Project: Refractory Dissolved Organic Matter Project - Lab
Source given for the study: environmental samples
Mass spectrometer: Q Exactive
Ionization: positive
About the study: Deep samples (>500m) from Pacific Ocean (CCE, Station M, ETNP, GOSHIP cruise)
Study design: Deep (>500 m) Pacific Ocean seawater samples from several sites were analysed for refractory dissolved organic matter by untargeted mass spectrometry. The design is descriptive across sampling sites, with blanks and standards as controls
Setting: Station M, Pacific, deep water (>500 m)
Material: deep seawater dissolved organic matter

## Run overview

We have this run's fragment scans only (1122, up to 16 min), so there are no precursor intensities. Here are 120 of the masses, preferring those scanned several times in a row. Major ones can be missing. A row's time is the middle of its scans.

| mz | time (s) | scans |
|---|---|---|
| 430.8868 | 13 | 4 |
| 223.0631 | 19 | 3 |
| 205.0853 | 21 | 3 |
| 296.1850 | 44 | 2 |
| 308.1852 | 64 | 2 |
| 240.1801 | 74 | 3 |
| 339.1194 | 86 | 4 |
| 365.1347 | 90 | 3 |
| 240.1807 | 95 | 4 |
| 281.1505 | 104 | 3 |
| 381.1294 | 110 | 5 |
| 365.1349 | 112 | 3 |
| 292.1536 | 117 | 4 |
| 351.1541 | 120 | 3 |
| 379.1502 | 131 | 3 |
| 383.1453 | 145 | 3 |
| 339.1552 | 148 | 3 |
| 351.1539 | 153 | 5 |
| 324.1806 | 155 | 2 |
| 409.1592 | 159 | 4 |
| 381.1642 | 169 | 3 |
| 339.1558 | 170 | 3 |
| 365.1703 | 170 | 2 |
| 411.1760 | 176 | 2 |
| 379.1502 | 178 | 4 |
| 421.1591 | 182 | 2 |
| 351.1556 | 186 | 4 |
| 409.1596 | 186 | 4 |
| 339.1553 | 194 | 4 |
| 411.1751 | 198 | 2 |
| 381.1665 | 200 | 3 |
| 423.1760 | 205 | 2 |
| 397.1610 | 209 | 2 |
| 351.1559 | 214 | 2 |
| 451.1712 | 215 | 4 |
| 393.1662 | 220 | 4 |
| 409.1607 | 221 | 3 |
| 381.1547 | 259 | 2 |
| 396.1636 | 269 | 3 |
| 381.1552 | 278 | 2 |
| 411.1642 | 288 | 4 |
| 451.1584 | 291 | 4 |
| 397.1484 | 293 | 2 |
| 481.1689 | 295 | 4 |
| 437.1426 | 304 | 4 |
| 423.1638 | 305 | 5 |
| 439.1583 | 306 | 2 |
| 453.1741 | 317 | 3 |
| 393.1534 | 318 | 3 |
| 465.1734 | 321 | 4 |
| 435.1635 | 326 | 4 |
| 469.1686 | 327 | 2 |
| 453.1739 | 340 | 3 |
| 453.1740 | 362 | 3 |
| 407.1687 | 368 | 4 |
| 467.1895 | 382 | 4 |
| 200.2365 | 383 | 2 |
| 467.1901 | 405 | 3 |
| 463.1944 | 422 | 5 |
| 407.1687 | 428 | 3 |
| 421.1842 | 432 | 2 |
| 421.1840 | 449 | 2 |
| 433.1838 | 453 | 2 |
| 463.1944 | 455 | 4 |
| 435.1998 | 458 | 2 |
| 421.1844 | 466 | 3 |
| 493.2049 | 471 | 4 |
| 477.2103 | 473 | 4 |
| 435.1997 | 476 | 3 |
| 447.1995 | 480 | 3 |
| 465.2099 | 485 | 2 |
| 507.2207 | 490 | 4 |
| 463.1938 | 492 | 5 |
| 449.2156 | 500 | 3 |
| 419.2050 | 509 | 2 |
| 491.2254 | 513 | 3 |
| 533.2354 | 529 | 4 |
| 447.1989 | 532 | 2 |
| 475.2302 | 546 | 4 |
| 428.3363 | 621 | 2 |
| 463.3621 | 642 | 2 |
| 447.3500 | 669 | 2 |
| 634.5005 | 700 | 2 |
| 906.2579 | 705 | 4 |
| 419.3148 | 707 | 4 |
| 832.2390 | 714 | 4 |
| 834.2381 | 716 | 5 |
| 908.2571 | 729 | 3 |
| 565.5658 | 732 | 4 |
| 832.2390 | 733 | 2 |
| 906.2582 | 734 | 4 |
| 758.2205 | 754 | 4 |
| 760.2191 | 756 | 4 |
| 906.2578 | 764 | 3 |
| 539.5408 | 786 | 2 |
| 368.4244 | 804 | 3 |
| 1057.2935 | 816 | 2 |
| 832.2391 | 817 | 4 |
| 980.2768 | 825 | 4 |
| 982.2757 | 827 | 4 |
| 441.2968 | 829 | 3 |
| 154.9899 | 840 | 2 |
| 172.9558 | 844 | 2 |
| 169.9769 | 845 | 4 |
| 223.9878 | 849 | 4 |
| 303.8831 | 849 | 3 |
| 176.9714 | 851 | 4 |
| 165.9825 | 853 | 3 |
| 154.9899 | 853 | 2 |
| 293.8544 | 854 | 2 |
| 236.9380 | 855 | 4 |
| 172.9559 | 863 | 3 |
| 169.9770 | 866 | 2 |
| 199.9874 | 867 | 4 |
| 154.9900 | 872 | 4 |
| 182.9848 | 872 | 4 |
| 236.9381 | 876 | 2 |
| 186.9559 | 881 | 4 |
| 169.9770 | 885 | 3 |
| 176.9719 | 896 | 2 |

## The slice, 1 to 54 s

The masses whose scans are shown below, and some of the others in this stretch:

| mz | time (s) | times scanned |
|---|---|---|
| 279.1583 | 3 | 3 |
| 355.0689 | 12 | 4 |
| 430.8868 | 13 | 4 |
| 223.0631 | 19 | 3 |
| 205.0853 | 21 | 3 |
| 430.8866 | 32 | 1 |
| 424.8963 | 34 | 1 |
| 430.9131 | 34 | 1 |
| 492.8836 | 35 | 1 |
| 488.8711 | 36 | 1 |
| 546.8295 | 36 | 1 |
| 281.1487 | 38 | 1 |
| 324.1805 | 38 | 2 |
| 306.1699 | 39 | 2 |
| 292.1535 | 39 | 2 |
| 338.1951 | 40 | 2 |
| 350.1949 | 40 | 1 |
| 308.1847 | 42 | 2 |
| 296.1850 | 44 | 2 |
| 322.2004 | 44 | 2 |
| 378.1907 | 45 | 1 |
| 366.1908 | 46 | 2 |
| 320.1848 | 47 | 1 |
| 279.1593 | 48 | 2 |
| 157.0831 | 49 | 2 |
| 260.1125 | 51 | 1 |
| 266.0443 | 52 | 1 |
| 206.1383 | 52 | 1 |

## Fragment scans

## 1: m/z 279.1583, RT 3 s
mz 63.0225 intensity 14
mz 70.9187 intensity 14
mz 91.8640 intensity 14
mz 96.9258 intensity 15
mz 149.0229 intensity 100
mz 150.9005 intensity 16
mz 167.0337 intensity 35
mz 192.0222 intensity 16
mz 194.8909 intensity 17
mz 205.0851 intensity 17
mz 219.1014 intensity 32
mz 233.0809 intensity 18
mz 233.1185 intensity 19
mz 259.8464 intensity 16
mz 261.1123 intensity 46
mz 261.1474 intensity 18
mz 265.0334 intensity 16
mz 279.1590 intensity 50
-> Ion C16H23O4+, likely [M+H]+ of C16H22O4; structure open. (p = 0.78). Class: Benzene and substituted derivatives.
Candidates for C16H22O4 [M+H]+, with the chance of each: MEHP, CCCCC(CC)COC(=O)c1ccccc1C(=O)O, p=0.04; Dibutyl phthalate, CCCCOC(=O)c1ccccc1C(=O)OCCCC, p=0.04; Diisobutyl phthalate, CC(C)COC(=O)c1ccccc1C(=O)OCC(C)C, p=0.03; not listed, p=0.89
Peak formulas, by exact mass: 279.1590 C16H23O4+ (precursor); 261.1474 C16H21O3+; 219.1014 C13H15O3+; 205.0851 C12H13O3+; 167.0337 C8H7O4+; 149.0229 C8H5O3+; 63.0225 C5H3+

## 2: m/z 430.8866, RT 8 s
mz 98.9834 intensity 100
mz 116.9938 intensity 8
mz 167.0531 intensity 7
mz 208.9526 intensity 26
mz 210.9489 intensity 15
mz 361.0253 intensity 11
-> Reads as inorganic or metal-containing ion. (p = 0.80)

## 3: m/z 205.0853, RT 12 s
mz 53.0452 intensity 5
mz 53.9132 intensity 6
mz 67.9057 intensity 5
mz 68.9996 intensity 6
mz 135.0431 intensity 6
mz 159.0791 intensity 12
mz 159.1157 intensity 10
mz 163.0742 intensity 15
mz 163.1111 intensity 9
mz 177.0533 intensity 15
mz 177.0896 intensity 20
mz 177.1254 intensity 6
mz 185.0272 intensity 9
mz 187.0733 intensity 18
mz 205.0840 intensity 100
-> Ion C12H13O3+, likely [M+H]+ of C12H12O3; structure open.

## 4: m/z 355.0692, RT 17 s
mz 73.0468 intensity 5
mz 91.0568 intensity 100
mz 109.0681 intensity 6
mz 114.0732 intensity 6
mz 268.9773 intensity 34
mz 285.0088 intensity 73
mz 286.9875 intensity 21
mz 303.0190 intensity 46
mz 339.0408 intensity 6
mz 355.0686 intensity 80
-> Reads as siloxane background ion. A better scan would help confirm this. (p = 0.93)

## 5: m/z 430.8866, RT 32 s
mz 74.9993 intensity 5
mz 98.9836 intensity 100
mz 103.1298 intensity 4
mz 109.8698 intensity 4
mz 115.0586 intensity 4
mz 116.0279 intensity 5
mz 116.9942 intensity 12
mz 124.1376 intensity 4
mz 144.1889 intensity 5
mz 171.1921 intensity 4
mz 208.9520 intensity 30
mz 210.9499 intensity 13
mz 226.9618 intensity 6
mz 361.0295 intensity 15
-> Reads as inorganic or metal-containing ion. (p = 0.80)

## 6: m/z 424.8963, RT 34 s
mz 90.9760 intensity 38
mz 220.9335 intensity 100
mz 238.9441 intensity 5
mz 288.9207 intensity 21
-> Reads as inorganic or metal-containing ion. A better scan would help confirm this. (p = 0.77)

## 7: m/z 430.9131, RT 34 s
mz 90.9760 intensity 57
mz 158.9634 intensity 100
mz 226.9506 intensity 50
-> Reads as salt cluster ion. (p = 0.84)

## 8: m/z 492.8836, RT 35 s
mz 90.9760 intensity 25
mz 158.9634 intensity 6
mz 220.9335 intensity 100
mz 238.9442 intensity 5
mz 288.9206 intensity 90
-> Reads as inorganic or metal-containing ion. (p = 0.80)

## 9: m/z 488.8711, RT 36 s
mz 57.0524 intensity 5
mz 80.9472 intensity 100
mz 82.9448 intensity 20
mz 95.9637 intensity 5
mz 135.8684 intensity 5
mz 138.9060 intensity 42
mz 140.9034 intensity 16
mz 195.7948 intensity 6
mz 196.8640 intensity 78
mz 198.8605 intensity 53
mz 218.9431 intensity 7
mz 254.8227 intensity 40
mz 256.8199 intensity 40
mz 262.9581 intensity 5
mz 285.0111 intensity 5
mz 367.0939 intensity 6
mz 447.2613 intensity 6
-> Reads as inorganic or metal-containing ion. (p = 0.80)

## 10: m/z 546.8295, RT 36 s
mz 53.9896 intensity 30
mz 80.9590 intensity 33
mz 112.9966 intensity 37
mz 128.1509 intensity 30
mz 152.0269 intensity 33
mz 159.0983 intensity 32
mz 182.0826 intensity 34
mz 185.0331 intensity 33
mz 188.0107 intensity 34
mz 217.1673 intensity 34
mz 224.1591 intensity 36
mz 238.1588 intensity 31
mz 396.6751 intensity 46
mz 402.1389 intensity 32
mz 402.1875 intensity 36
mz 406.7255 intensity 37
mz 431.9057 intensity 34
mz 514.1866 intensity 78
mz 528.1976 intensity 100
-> Reads as inorganic or metal-containing ion. A better scan would help confirm this. (p = 0.78)

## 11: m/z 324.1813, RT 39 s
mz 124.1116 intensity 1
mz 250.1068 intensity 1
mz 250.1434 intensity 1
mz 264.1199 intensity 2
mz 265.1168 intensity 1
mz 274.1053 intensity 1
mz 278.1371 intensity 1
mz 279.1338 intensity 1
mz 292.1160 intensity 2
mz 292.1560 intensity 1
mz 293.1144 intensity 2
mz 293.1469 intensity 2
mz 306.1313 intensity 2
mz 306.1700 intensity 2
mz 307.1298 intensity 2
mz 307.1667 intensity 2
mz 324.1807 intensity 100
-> Tentative composition C17H26NO5+. A better scan would help confirm this.

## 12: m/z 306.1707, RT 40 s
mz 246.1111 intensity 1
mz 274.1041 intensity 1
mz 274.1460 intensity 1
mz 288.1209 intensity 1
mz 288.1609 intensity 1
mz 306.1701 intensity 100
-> Tentative composition C17H24NO4+. A better scan would help confirm this.

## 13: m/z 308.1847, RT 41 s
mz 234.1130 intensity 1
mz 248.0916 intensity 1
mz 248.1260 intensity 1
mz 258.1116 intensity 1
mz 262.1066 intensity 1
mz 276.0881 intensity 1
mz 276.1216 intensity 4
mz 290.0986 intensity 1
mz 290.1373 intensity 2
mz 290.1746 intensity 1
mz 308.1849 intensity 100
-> Tentative composition C17H26NO4+. A better scan would help confirm this.

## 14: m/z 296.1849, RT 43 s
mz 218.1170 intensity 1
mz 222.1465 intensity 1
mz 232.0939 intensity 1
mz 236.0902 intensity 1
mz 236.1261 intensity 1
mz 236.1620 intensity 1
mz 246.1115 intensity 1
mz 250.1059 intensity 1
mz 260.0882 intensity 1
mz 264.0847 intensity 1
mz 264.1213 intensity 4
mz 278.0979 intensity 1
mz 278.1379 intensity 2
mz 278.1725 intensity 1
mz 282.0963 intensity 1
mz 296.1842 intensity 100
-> Tentative composition C16H26NO4+. This ion alone may not settle the call.

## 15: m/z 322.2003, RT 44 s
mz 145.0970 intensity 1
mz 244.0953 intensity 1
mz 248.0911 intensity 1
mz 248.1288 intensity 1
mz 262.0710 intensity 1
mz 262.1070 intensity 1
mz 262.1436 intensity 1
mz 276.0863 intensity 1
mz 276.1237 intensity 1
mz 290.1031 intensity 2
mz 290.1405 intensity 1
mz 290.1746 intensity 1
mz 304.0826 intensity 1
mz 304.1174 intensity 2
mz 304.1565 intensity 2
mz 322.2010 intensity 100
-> Tentative composition C18H28NO4+. A better scan would help confirm this.

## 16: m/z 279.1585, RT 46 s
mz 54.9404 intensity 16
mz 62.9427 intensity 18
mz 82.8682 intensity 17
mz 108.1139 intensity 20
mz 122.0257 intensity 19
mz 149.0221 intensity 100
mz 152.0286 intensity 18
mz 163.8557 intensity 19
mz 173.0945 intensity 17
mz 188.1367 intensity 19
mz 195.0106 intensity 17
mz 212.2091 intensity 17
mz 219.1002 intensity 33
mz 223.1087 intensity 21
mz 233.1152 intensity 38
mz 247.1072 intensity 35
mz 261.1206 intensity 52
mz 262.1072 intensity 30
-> Ion C16H23O4+, likely [M+H]+ of C16H22O4; structure open.

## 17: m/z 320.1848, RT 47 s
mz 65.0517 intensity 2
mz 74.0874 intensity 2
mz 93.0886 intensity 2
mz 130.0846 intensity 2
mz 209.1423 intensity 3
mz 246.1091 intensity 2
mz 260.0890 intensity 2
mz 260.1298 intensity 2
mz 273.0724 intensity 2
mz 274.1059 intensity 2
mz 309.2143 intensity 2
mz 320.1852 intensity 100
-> Tentative composition C18H26NO4+. A better scan would help confirm this.

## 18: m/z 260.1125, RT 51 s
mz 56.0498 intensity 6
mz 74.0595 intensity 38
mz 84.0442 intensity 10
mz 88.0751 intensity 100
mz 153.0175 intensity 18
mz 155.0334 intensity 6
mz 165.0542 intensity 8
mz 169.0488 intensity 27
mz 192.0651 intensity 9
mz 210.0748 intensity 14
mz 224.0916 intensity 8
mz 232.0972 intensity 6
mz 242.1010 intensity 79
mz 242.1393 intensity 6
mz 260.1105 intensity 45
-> Formula only (level 4): ion C11H18NO6+; adduct uncertain.
Peak formulas, by exact mass: 260.1105 C11H18NO6+ (precursor); 242.1010 C11H16NO5+; 224.0916 C11H14NO4+; 210.0748 C10H12NO4+; 192.0651 C10H10NO3+; 169.0488 C8H9O4+; 165.0542 C9H9O3+; 155.0334 C7H7O4+; 88.0751 C4H10NO+; 84.0442 C4H6NO+; 74.0595 C3H8NO+; 56.0498 C3H6N+

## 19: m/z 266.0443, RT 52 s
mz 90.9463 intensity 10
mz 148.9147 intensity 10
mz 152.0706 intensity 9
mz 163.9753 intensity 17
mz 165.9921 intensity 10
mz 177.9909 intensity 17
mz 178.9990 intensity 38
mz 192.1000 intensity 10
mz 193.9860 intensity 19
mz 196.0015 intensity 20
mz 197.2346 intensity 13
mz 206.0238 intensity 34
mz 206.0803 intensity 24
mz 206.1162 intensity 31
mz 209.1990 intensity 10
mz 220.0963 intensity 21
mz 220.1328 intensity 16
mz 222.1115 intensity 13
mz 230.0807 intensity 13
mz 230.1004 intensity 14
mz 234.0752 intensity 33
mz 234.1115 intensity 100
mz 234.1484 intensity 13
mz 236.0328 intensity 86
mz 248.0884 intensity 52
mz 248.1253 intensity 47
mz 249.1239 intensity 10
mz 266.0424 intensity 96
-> Losses from the precursor: CH2O to 236.0328, C2H4O2 to 206.0238. Fragments with one fitting formula: 152.0706 C8H10NO2+.

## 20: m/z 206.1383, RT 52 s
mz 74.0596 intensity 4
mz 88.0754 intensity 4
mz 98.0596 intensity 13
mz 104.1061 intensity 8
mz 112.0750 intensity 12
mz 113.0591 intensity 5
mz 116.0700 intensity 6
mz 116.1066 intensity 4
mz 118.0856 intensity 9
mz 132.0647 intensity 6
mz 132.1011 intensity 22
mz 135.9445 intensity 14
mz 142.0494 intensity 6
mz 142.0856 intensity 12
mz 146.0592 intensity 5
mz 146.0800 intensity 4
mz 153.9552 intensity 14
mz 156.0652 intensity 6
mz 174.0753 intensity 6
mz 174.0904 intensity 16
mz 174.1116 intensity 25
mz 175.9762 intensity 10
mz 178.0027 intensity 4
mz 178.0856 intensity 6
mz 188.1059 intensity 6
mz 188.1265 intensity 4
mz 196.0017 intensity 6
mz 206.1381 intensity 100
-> Ion C9H20NO4+, likely [M+H]+ of C9H19NO4; structure open. (p = 0.77).
Peak formulas, by exact mass: 206.1381 C9H20NO4+ (precursor); 188.1265 C9H18NO3+; 174.1116 C8H16NO3+; 146.0800 C6H12NO3+; 142.0856 C7H12NO2+; 132.1011 C6H14NO2+; 132.0647 C5H10NO3+; 118.0856 C5H12NO2+; 116.1066 C6H14NO+; 116.0700 C5H10NO2+; 113.0591 C6H9O2+; 112.0750 C6H10NO+; 104.1061 C5H14NO+; 98.0596 C5H8NO+; 88.0754 C4H10NO+; 74.0596 C3H8NO+

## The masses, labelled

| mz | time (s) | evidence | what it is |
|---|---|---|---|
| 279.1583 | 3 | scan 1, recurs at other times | probably C16H22O4 [M+H]+ (perhaps background, or a peak's tail) |
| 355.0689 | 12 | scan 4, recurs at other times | probably a siloxane background ion (perhaps background, or a peak's tail) |
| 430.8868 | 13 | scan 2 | probably an inorganic or metal-containing ion |
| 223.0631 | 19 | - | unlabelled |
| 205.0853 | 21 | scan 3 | probably C12H12O3 [M+H]+ |
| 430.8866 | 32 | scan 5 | probably an inorganic or metal-containing ion |
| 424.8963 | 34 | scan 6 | probably an inorganic or metal-containing ion |
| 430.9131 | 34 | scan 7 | probably a salt cluster ion |
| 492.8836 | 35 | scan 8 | probably an inorganic or metal-containing ion |
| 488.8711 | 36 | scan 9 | probably an inorganic or metal-containing ion |
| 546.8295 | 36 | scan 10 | probably an inorganic or metal-containing ion |
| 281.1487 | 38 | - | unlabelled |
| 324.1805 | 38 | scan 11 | tentatively C17H26NO5+ |
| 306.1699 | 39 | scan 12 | tentatively C17H24NO4+ |
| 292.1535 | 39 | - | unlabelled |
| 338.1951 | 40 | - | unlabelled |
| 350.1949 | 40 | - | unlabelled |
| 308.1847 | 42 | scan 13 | tentatively C17H26NO4+ |
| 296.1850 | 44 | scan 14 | tentatively C16H26NO4+ |
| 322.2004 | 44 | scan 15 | tentatively C18H28NO4+ |
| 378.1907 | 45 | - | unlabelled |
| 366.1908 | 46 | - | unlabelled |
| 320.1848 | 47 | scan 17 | tentatively C18H26NO4+ |
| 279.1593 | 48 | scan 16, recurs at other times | probably C16H22O4 [M+H]+ (perhaps background, or a peak's tail) |
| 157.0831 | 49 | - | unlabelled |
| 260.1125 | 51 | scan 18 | C11H18NO6+ |
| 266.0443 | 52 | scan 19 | unlabelled |
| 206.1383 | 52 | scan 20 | probably C9H19NO4 [M+H]+ |